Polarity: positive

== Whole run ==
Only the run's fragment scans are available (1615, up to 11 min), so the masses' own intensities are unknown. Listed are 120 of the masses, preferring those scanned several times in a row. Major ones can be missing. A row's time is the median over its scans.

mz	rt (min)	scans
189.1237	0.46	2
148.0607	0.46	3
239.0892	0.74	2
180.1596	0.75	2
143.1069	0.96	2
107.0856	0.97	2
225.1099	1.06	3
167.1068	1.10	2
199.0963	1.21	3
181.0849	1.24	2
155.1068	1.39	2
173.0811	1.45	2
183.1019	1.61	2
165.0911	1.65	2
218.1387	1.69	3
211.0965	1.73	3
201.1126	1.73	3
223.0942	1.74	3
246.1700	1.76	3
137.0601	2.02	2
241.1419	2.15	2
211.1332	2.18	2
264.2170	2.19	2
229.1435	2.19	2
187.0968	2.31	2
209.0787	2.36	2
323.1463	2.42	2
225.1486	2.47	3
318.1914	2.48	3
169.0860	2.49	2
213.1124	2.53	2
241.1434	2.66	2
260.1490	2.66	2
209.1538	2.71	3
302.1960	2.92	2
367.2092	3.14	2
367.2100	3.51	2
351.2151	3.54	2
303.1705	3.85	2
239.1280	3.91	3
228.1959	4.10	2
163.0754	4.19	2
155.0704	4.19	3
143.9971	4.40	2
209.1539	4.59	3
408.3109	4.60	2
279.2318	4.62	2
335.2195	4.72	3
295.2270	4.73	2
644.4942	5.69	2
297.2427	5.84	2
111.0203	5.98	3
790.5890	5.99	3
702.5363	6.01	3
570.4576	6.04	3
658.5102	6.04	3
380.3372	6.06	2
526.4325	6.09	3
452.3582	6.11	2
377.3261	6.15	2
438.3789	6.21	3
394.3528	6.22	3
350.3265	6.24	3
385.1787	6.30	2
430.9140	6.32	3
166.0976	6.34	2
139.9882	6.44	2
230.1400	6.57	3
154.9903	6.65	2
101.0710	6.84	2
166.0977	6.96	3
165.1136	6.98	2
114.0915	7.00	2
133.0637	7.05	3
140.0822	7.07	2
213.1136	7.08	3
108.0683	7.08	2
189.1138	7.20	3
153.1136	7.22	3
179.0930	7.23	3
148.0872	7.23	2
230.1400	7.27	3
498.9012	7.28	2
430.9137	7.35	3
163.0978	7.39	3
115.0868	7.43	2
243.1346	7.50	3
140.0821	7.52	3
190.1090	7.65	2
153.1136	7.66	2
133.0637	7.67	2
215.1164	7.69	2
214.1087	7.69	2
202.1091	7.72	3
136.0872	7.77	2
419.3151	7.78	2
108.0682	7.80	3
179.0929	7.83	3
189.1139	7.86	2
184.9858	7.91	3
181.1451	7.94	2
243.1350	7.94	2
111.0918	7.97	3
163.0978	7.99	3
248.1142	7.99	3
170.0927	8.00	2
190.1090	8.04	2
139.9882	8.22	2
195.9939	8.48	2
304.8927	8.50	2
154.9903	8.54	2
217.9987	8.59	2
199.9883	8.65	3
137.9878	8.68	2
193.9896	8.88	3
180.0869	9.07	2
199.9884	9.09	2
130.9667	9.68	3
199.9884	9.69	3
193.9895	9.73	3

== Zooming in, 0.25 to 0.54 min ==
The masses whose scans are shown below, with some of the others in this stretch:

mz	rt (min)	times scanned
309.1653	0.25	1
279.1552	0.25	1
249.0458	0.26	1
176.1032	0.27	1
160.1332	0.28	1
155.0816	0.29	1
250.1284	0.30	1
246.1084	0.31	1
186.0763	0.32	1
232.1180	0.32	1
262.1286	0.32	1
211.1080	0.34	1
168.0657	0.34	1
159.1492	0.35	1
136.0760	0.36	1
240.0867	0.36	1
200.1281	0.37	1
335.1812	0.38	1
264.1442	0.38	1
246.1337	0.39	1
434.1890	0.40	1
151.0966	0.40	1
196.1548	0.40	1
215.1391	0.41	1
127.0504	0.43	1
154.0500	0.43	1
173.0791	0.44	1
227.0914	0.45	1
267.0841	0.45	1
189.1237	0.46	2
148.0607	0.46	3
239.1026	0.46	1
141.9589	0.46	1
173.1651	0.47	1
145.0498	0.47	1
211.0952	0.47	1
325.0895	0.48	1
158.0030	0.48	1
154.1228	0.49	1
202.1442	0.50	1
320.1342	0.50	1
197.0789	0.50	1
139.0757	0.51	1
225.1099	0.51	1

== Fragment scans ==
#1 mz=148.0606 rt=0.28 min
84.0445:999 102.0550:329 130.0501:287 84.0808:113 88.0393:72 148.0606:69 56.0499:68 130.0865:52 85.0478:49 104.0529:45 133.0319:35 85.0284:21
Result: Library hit: glutamic acid; C5H9NO4; [M+H]+; NC(CCC(=O)O)C(=O)O. Class: Carboxylic acids and derivatives.
Peak assignments:
- 148.0606 C5H10NO4+ precursor
- 130.0501 C5H8NO3+ (H2O lost)
- 102.0550 C4H8NO2+ (CH2O2 lost)
- 85.0284 C4H5O2+ (CH5NO2 lost)
- 84.0445 C4H6NO+ (CH2O2 + H2O lost)
- 56.0499 C3H6N+ (C2H4O4 lost)

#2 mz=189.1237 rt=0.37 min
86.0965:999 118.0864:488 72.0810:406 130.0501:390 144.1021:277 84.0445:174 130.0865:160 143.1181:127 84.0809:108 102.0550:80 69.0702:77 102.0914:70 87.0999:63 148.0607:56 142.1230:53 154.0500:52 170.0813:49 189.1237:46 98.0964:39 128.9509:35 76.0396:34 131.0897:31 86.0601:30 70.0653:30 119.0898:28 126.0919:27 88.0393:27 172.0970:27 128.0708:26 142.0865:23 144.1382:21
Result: Likely formula C8H16N2O3 ([M+H]+, ion C8H17N2O3+). Estimated probability 0.97.
Peak assignments:
- 189.1237 C8H17N2O3+ precursor
- 144.1021 C7H14NO2+ (CH3NO lost)
- 143.1181 C7H15N2O+ (CH2O2 lost)
- 130.0865 C6H12NO2+ (C2H5NO lost)
- 130.0501 C5H8NO3+ (C3H9N lost)
- 118.0864 C5H12NO2+ (C3H5NO lost)
- 102.0914 C5H12NO+ (C3H5NO2 lost)
- 102.0550 C4H8NO2+ (C4H9NO lost)
- 86.0965 C5H12N+
- 84.0809 C5H10N+
- 84.0445 C4H6NO+
- 72.0810 C4H10N+
- 69.0702 C5H9+
Possible structures for C8H16N2O3 [M+H]+ (probability):
- Ala-Val, CC(N)C(=O)NC(C(=O)O)C(C)C 0.15
- 2-(3-aminopropanoylamino)-3-methylbutanoic acid, CC(C)C(NC(=O)CCN)C(=O)O 0.04
- something else 0.81

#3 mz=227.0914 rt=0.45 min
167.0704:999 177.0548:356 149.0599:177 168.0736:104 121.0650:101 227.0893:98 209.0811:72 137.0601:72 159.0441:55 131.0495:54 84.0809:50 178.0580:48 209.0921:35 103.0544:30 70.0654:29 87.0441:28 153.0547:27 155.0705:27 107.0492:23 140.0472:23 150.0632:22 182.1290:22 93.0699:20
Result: Likely formula C11H14O5 ([M+H]+, ion C11H15O5+). Estimated probability 0.97.
Peak assignments:
- 227.0893 C11H15O5+ precursor
- 209.0811 C11H13O4+ (H2O lost)
- 177.0548 C10H9O3+
- 167.0704 C9H11O3+ (C2H4O2 lost)
- 159.0441 C10H7O2+
- 149.0599 C9H9O2+ (C2H6O3 lost)
- 137.0601 C8H9O2+ (C3H6O3 lost)
- 131.0495 C9H7O+
- 121.0650 C8H9O+

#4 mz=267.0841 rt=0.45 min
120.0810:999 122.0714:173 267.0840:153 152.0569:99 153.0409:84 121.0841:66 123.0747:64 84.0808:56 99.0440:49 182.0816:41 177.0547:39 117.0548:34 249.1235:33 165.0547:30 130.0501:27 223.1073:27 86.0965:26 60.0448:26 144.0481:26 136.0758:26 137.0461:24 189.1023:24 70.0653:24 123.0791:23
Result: Small ions: 122.0714 C6H8N3+, 120.0810 C8H10N+, 84.0808 C5H10N+. Commonly read as 120.0810 (phenylalanine immonium), though other structures fit.

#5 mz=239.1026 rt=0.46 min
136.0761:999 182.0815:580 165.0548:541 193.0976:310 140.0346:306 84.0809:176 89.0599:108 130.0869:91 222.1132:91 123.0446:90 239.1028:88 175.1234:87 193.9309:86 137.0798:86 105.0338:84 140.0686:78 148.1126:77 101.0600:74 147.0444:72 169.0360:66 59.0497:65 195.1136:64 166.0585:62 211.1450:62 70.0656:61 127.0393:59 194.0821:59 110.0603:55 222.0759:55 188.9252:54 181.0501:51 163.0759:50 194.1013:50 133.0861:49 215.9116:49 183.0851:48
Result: [M+H]+ of C11H14N2O4. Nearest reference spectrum Gly-Tyr, NCC(=O)NC(Cc1ccc(O)cc1)C(=O)O; the fit is partial, so an isomer is as likely. (Organic acids and derivatives > Carboxylic acids and derivatives).
Peak assignments:
- 239.1028 C11H15N2O4+ precursor
- 222.0759 C11H12NO4+ (NH3 lost)
- 194.0821 C10H12NO3+ (CH3NO lost)
- 193.0976 C10H13N2O2+ (CH2O2 lost)
- 182.0815 C9H12NO3+ (C2H3NO lost)
- 165.0548 C9H9O3+ (C2H6N2O lost)
- 147.0444 C9H7O2+ (C2H8N2O2 lost)
- 140.0346 C6H6NO3+ (C5H9NO lost)
- 136.0761 C8H10NO+
- 130.0869 C6H12NO2+
- 123.0446 C7H7O2+
- 84.0809 C5H10N+
- 70.0656 C4H8N+

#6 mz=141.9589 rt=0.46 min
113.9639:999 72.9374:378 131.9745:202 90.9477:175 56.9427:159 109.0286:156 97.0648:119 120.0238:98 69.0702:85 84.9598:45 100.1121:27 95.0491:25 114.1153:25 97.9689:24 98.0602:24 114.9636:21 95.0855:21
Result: Reads as inorganic or metal-containing ion. Estimated probability 0.80.

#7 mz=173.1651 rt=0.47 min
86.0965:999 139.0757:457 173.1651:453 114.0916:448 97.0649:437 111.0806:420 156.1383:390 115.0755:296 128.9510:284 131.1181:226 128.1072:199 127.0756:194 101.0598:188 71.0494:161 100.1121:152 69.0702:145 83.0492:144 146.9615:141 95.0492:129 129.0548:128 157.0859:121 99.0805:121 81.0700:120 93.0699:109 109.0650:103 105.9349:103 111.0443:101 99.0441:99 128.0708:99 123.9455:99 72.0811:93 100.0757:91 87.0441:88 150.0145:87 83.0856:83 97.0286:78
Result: Likely formula C9H20N2O ([M+H]+, ion C9H21N2O+). Estimated probability 0.92.
Peak assignments:
- 173.1651 C9H21N2O+ precursor
- 156.1383 C9H18NO+ (NH3 lost)
- 131.1181 C6H15N2O+ (C3H6 lost)
- 128.1072 C7H14NO+ (C2H7N lost)
- 114.0916 C6H12NO+ (C3H9N lost)
- 100.1121 C6H14N+ (C3H7NO lost)
- 100.0757 C5H10NO+ (C4H11N lost)
- 99.0805 C6H11O+ (C3H10N2 lost)
- 95.0492 C6H7O+
- 93.0699 C7H9+
- 86.0965 C5H12N+ (C4H9NO lost)
- 83.0856 C6H11+ (C3H10N2O lost)
- 83.0492 C5H7O+
- 81.0700 C6H9+
- 72.0811 C4H10N+
- 71.0494 C4H7O+
- 69.0702 C5H9+

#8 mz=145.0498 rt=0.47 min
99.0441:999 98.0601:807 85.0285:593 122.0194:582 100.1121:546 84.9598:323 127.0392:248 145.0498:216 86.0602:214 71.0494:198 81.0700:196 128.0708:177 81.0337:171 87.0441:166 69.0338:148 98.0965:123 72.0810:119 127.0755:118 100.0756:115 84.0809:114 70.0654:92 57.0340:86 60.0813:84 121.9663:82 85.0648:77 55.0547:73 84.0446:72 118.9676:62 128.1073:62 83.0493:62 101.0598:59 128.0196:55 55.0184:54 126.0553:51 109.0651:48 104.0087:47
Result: Losses from the precursor: H2O to 127.0392, CH2O2 to 99.0441, C2H4O2 to 85.0285, C2H2O3 to 71.0494. Small ions: 127.0392 C6H7O3+, 101.0598 C5H9O2+, 99.0441 C5H7O2+, 87.0441 C4H7O2+, 85.0648 C5H9O+, 85.0285 C4H5O2+, 84.0446 C4H6NO+, 83.0493 C5H7O+, 81.0337 C5H5O+, 71.0494 C4H7O+, 69.0338 C4H5O+, 57.0340 C3H5O+, 55.0547 C4H7+, 55.0184 C3H3O+. Commonly read as 85.0285 (the acylcarnitine marker), though other structures fit.

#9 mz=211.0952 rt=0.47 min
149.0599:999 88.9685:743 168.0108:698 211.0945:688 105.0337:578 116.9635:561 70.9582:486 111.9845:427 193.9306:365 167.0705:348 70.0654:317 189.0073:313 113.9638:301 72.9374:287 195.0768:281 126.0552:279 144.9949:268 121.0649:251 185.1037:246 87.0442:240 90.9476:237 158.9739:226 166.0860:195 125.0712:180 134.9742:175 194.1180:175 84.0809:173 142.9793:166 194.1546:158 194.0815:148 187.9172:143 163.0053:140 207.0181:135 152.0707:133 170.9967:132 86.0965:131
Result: Small ions: 167.0705 C9H11O3+, 152.0707 C8H10NO2+, 121.0649 C8H9O+, 87.0442 C4H7O2+, 70.0654 C4H8N+. Commonly read as 70.0654 (proline immonium), though other structures fit.

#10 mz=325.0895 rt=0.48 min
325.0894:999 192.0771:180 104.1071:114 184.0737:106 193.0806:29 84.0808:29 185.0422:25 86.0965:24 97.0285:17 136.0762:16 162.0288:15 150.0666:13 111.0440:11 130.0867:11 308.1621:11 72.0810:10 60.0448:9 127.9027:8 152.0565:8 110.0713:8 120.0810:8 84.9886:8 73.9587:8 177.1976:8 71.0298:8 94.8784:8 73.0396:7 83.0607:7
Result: Small ions: 136.0762 C8H10NO+, 130.0867 C6H12NO2+, 111.0440 C6H7O2+, 104.1071 C5H14NO+, 97.0285 C5H5O2+, 86.0965 C5H12N+, 84.0808 C5H10N+, 72.0810 C4H10N+. Commonly read as 104.1071 (choline), 84.0808 (lysine or pipecolate immonium), though other structures fit.

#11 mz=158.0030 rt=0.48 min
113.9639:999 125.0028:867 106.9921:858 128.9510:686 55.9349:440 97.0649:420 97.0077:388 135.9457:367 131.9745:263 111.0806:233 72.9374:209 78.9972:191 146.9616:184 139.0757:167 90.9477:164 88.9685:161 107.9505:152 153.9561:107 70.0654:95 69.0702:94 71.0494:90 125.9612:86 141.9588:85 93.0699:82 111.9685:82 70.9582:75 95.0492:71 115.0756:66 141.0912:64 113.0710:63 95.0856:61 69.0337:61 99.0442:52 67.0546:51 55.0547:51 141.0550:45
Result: Reads as iron adduct ion (FeC5H10O2+). Estimated probability 0.97.

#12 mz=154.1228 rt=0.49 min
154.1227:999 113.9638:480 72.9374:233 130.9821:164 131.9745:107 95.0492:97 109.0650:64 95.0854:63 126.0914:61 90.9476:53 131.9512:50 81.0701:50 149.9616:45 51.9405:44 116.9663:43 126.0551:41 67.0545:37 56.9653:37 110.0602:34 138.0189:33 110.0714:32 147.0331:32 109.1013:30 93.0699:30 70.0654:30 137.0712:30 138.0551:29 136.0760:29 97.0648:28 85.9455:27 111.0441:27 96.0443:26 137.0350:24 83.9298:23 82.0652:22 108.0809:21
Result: Best ion formula, uncertain: C9H16NO+. This scan alone may not settle the call.

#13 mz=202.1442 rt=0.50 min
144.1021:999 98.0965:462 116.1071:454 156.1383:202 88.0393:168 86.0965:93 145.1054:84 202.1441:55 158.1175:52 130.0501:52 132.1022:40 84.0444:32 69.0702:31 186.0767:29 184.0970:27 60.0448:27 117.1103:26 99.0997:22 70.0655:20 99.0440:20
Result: Likely formula C10H19NO3 ([M+H]+, ion C10H20NO3+). Estimated probability 0.98.
Peak assignments:
- 202.1441 C10H20NO3+ precursor
- 158.1175 C8H16NO2+ (C2H4O lost)
- 156.1383 C9H18NO+ (CH2O2 lost)
- 144.1021 C7H14NO2+ (C3H6O lost)
- 132.1022 C6H14NO2+ (C4H6O lost)
- 130.0501 C5H8NO3+ (C5H12 lost)
- 116.1071 C6H14NO+ (C4H6O2 lost)
- 98.0965 C6H12N+
- 88.0393 C3H6NO2+
- 86.0965 C5H12N+
Possible structures for C10H19NO3 [M+H]+ (probability):
- CC(=O)CCNC(CC(C)C)C(=O)O (in silico) 0.07
- CCC(C)C(NCCC(C)=O)C(=O)O (in silico) 0.05
- something else 0.88

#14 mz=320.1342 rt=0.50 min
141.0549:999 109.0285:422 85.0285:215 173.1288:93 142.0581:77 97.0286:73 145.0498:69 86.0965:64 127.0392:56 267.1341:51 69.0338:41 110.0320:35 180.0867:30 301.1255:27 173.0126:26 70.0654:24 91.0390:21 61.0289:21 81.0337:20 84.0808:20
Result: Likely formula C13H18O8 ([M+NH4]+, ion C13H22NO8+). Estimated probability 0.97. Class: Organooxygen compounds.
Peak assignments:
- 145.0498 C6H9O4+
- 141.0549 C7H9O3+
- 127.0392 C6H7O3+
- 109.0285 C6H5O2+
- 97.0286 C5H5O2+
- 85.0285 C4H5O2+
- 69.0338 C4H5O+
Possible structures for C13H18O8 [M+NH4]+ (probability):
- Methoxybenzenediol + O-Hex, COc1cc(O)ccc1OC1OC(CO)C(O)C(O)C1O 0.26
- COc1cc(O)cc(OC2OC(CO)C(O)C(O)C2O)c1 0.13
- Tachioside, COc1cc(OC2OC(CO)C(O)C(O)C2O)ccc1O 0.12
- COc1ccc(O)c(OC2OC(CO)C(O)C(O)C2O)c1 0.07
- COc1c(O)cccc1OC1OC(CO)C(O)C(O)C1O 0.06
- something else 0.36

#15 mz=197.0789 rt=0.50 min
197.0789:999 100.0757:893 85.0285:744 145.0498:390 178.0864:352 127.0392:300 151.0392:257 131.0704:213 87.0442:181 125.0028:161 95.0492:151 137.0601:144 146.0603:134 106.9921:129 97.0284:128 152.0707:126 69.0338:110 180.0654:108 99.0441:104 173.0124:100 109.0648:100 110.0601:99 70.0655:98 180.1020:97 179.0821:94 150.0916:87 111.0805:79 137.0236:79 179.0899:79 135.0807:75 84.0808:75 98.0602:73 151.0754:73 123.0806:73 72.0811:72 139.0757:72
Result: Small ions: 152.0707 C8H10NO2+, 151.0754 C9H11O2+, 145.0498 C6H9O4+, 131.0704 C6H11O3+, 127.0392 C6H7O3+, 111.0805 C7H11O+, 109.0648 C7H9O+, 99.0441 C5H7O2+, 97.0284 C5H5O2+, 95.0492 C6H7O+, 87.0442 C4H7O2+, 85.0285 C4H5O2+, 69.0338 C4H5O+.

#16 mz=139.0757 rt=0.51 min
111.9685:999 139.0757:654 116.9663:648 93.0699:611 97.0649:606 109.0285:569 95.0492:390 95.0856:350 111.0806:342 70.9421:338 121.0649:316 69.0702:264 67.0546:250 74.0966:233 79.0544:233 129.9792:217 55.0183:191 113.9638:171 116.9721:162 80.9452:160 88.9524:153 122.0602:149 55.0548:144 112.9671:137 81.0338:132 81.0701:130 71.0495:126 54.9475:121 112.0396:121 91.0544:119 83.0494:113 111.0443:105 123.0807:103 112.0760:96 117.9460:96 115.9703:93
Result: Composition C8H11O2+; not identified further. This scan alone may not settle the call. Estimated probability 0.90.
Peak assignments:
- 139.0757 C8H11O2+ precursor
- 121.0649 C8H9O+ (H2O lost)
- 111.0806 C7H11O+ (CO lost)
- 111.0443 C6H7O2+ (C2H4 lost)
- 109.0285 C6H5O2+ (C2H6 lost)
- 97.0649 C6H9O+ (C2H2O lost)
- 95.0856 C7H11+ (CO2 lost)
- 95.0492 C6H7O+ (C2H4O lost)
- 93.0699 C7H9+ (CH2O2 lost)
- 91.0544 C7H7+ (CH4O2 lost)
- 83.0494 C5H7O+ (C3H4O lost)
- 81.0701 C6H9+ (C2H2O2 lost)
- 81.0338 C5H5O+ (C3H6O lost)
- 79.0544 C6H7+ (C2H4O2 lost)
- 71.0495 C4H7O+ (C4H4O lost)
- 69.0702 C5H9+ (C3H2O2 lost)
- 67.0546 C5H7+ (C3H4O2 lost)
- 55.0548 C4H7+ (C4H4O2 lost)
- 55.0183 C3H3O+ (C5H8O lost)

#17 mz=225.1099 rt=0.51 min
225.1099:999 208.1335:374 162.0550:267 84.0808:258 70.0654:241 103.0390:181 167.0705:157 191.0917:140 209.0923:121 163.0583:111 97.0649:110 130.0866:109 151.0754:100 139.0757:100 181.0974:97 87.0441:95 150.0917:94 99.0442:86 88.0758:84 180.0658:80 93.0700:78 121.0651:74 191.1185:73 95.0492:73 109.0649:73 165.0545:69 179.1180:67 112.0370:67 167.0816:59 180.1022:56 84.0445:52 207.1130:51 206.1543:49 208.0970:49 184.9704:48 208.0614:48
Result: Small ions: 167.0816 C8H11N2O2+, 167.0705 C9H11O3+, 151.0754 C9H11O2+, 150.0917 C9H12NO+, 130.0866 C6H12NO2+, 103.0390 C4H7O3+, 99.0442 C5H7O2+, 97.0649 C6H9O+, 88.0758 C4H10NO+, 87.0441 C4H7O2+, 84.0808 C5H10N+, 70.0654 C4H8N+. Commonly read as 84.0808 (lysine or pipecolate immonium), 70.0654 (proline immonium), though other structures fit.

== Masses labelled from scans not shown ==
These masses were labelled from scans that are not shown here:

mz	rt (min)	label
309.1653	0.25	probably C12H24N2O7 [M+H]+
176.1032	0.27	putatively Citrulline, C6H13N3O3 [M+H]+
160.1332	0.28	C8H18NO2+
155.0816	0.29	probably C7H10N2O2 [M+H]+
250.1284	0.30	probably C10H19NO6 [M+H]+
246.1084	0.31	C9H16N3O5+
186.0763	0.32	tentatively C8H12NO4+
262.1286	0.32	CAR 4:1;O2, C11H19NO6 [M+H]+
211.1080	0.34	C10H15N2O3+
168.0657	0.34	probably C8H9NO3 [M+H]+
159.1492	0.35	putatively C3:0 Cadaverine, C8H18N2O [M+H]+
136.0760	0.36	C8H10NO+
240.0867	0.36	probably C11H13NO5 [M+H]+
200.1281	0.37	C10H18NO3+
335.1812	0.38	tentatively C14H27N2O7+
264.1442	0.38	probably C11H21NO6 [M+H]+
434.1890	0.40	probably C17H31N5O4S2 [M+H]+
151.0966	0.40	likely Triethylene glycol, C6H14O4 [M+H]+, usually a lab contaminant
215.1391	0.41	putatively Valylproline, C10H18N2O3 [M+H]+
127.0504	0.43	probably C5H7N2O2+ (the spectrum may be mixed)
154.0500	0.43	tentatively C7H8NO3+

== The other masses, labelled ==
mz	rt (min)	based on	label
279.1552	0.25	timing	probably [M+NH4]+ of the molecule that gives 262.1286 (CAR 4:1;O2)
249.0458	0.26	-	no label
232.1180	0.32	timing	probably [M+H-H2O]+ of the molecule that gives 250.1284 (C10H19NO6)
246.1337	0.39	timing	probably [M+H-H2O]+ of the molecule that gives 264.1442 (C11H21NO6)
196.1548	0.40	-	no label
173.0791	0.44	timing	probably [M+Na]+ of the molecule that gives 151.0966 (likely Triethylene glycol), usually a lab contaminant
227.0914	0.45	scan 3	probably C11H14O5 [M+H]+
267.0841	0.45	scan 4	no label
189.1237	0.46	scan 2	probably C8H16N2O3 [M+H]+
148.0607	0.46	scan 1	putatively glutamic acid, C5H9NO4 [M+H]+
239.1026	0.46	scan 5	tentatively Gly-Tyr or an isomer, C11H14N2O4 [M+H]+
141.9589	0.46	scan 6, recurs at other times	probably an inorganic or metal-containing ion (perhaps background, or a peak's tail)
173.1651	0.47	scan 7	probably C9H20N2O [M+H]+
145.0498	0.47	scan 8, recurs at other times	no label (perhaps background, or a peak's tail)
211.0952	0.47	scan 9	no label
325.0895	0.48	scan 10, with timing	probably [M+Na]+ of the molecule that gives 320.1342 (C13H18O8)
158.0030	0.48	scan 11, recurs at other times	probably an iron adduct ion (perhaps background, or a peak's tail)
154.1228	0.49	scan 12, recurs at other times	tentatively C9H16NO+ (perhaps background, or a peak's tail)
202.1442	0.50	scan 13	probably C10H19NO3 [M+H]+
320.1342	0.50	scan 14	probably C13H18O8 [M+NH4]+
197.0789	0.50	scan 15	no label
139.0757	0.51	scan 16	probably C8H11O2+
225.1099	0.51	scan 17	no label

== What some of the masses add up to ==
- At 0.30 min, 2 masses probably come from one molecule, C10H19NO6: 250.1284 [M+H]+ and 232.1180 [M+H-H2O]+.
- At 0.32 min, 2 masses probably come from one molecule, CAR 4:1;O2 (C11H19NO6): 262.1286 [M+H]+ and 279.1552 [M+NH4]+.
- At 0.38 min, 2 masses probably come from one molecule, C11H21NO6: 264.1442 [M+H]+ and 246.1337 [M+H-H2O]+.
- At 0.40 min, 2 masses probably come from one molecule, likely Triethylene glycol (C6H14O4), usually a lab contaminant: 151.0966 [M+H]+ and 173.0791 [M+Na]+.
- At 0.50 min, 2 masses probably come from one molecule, C13H18O8: 320.1342 [M+NH4]+ and 325.0895 [M+Na]+.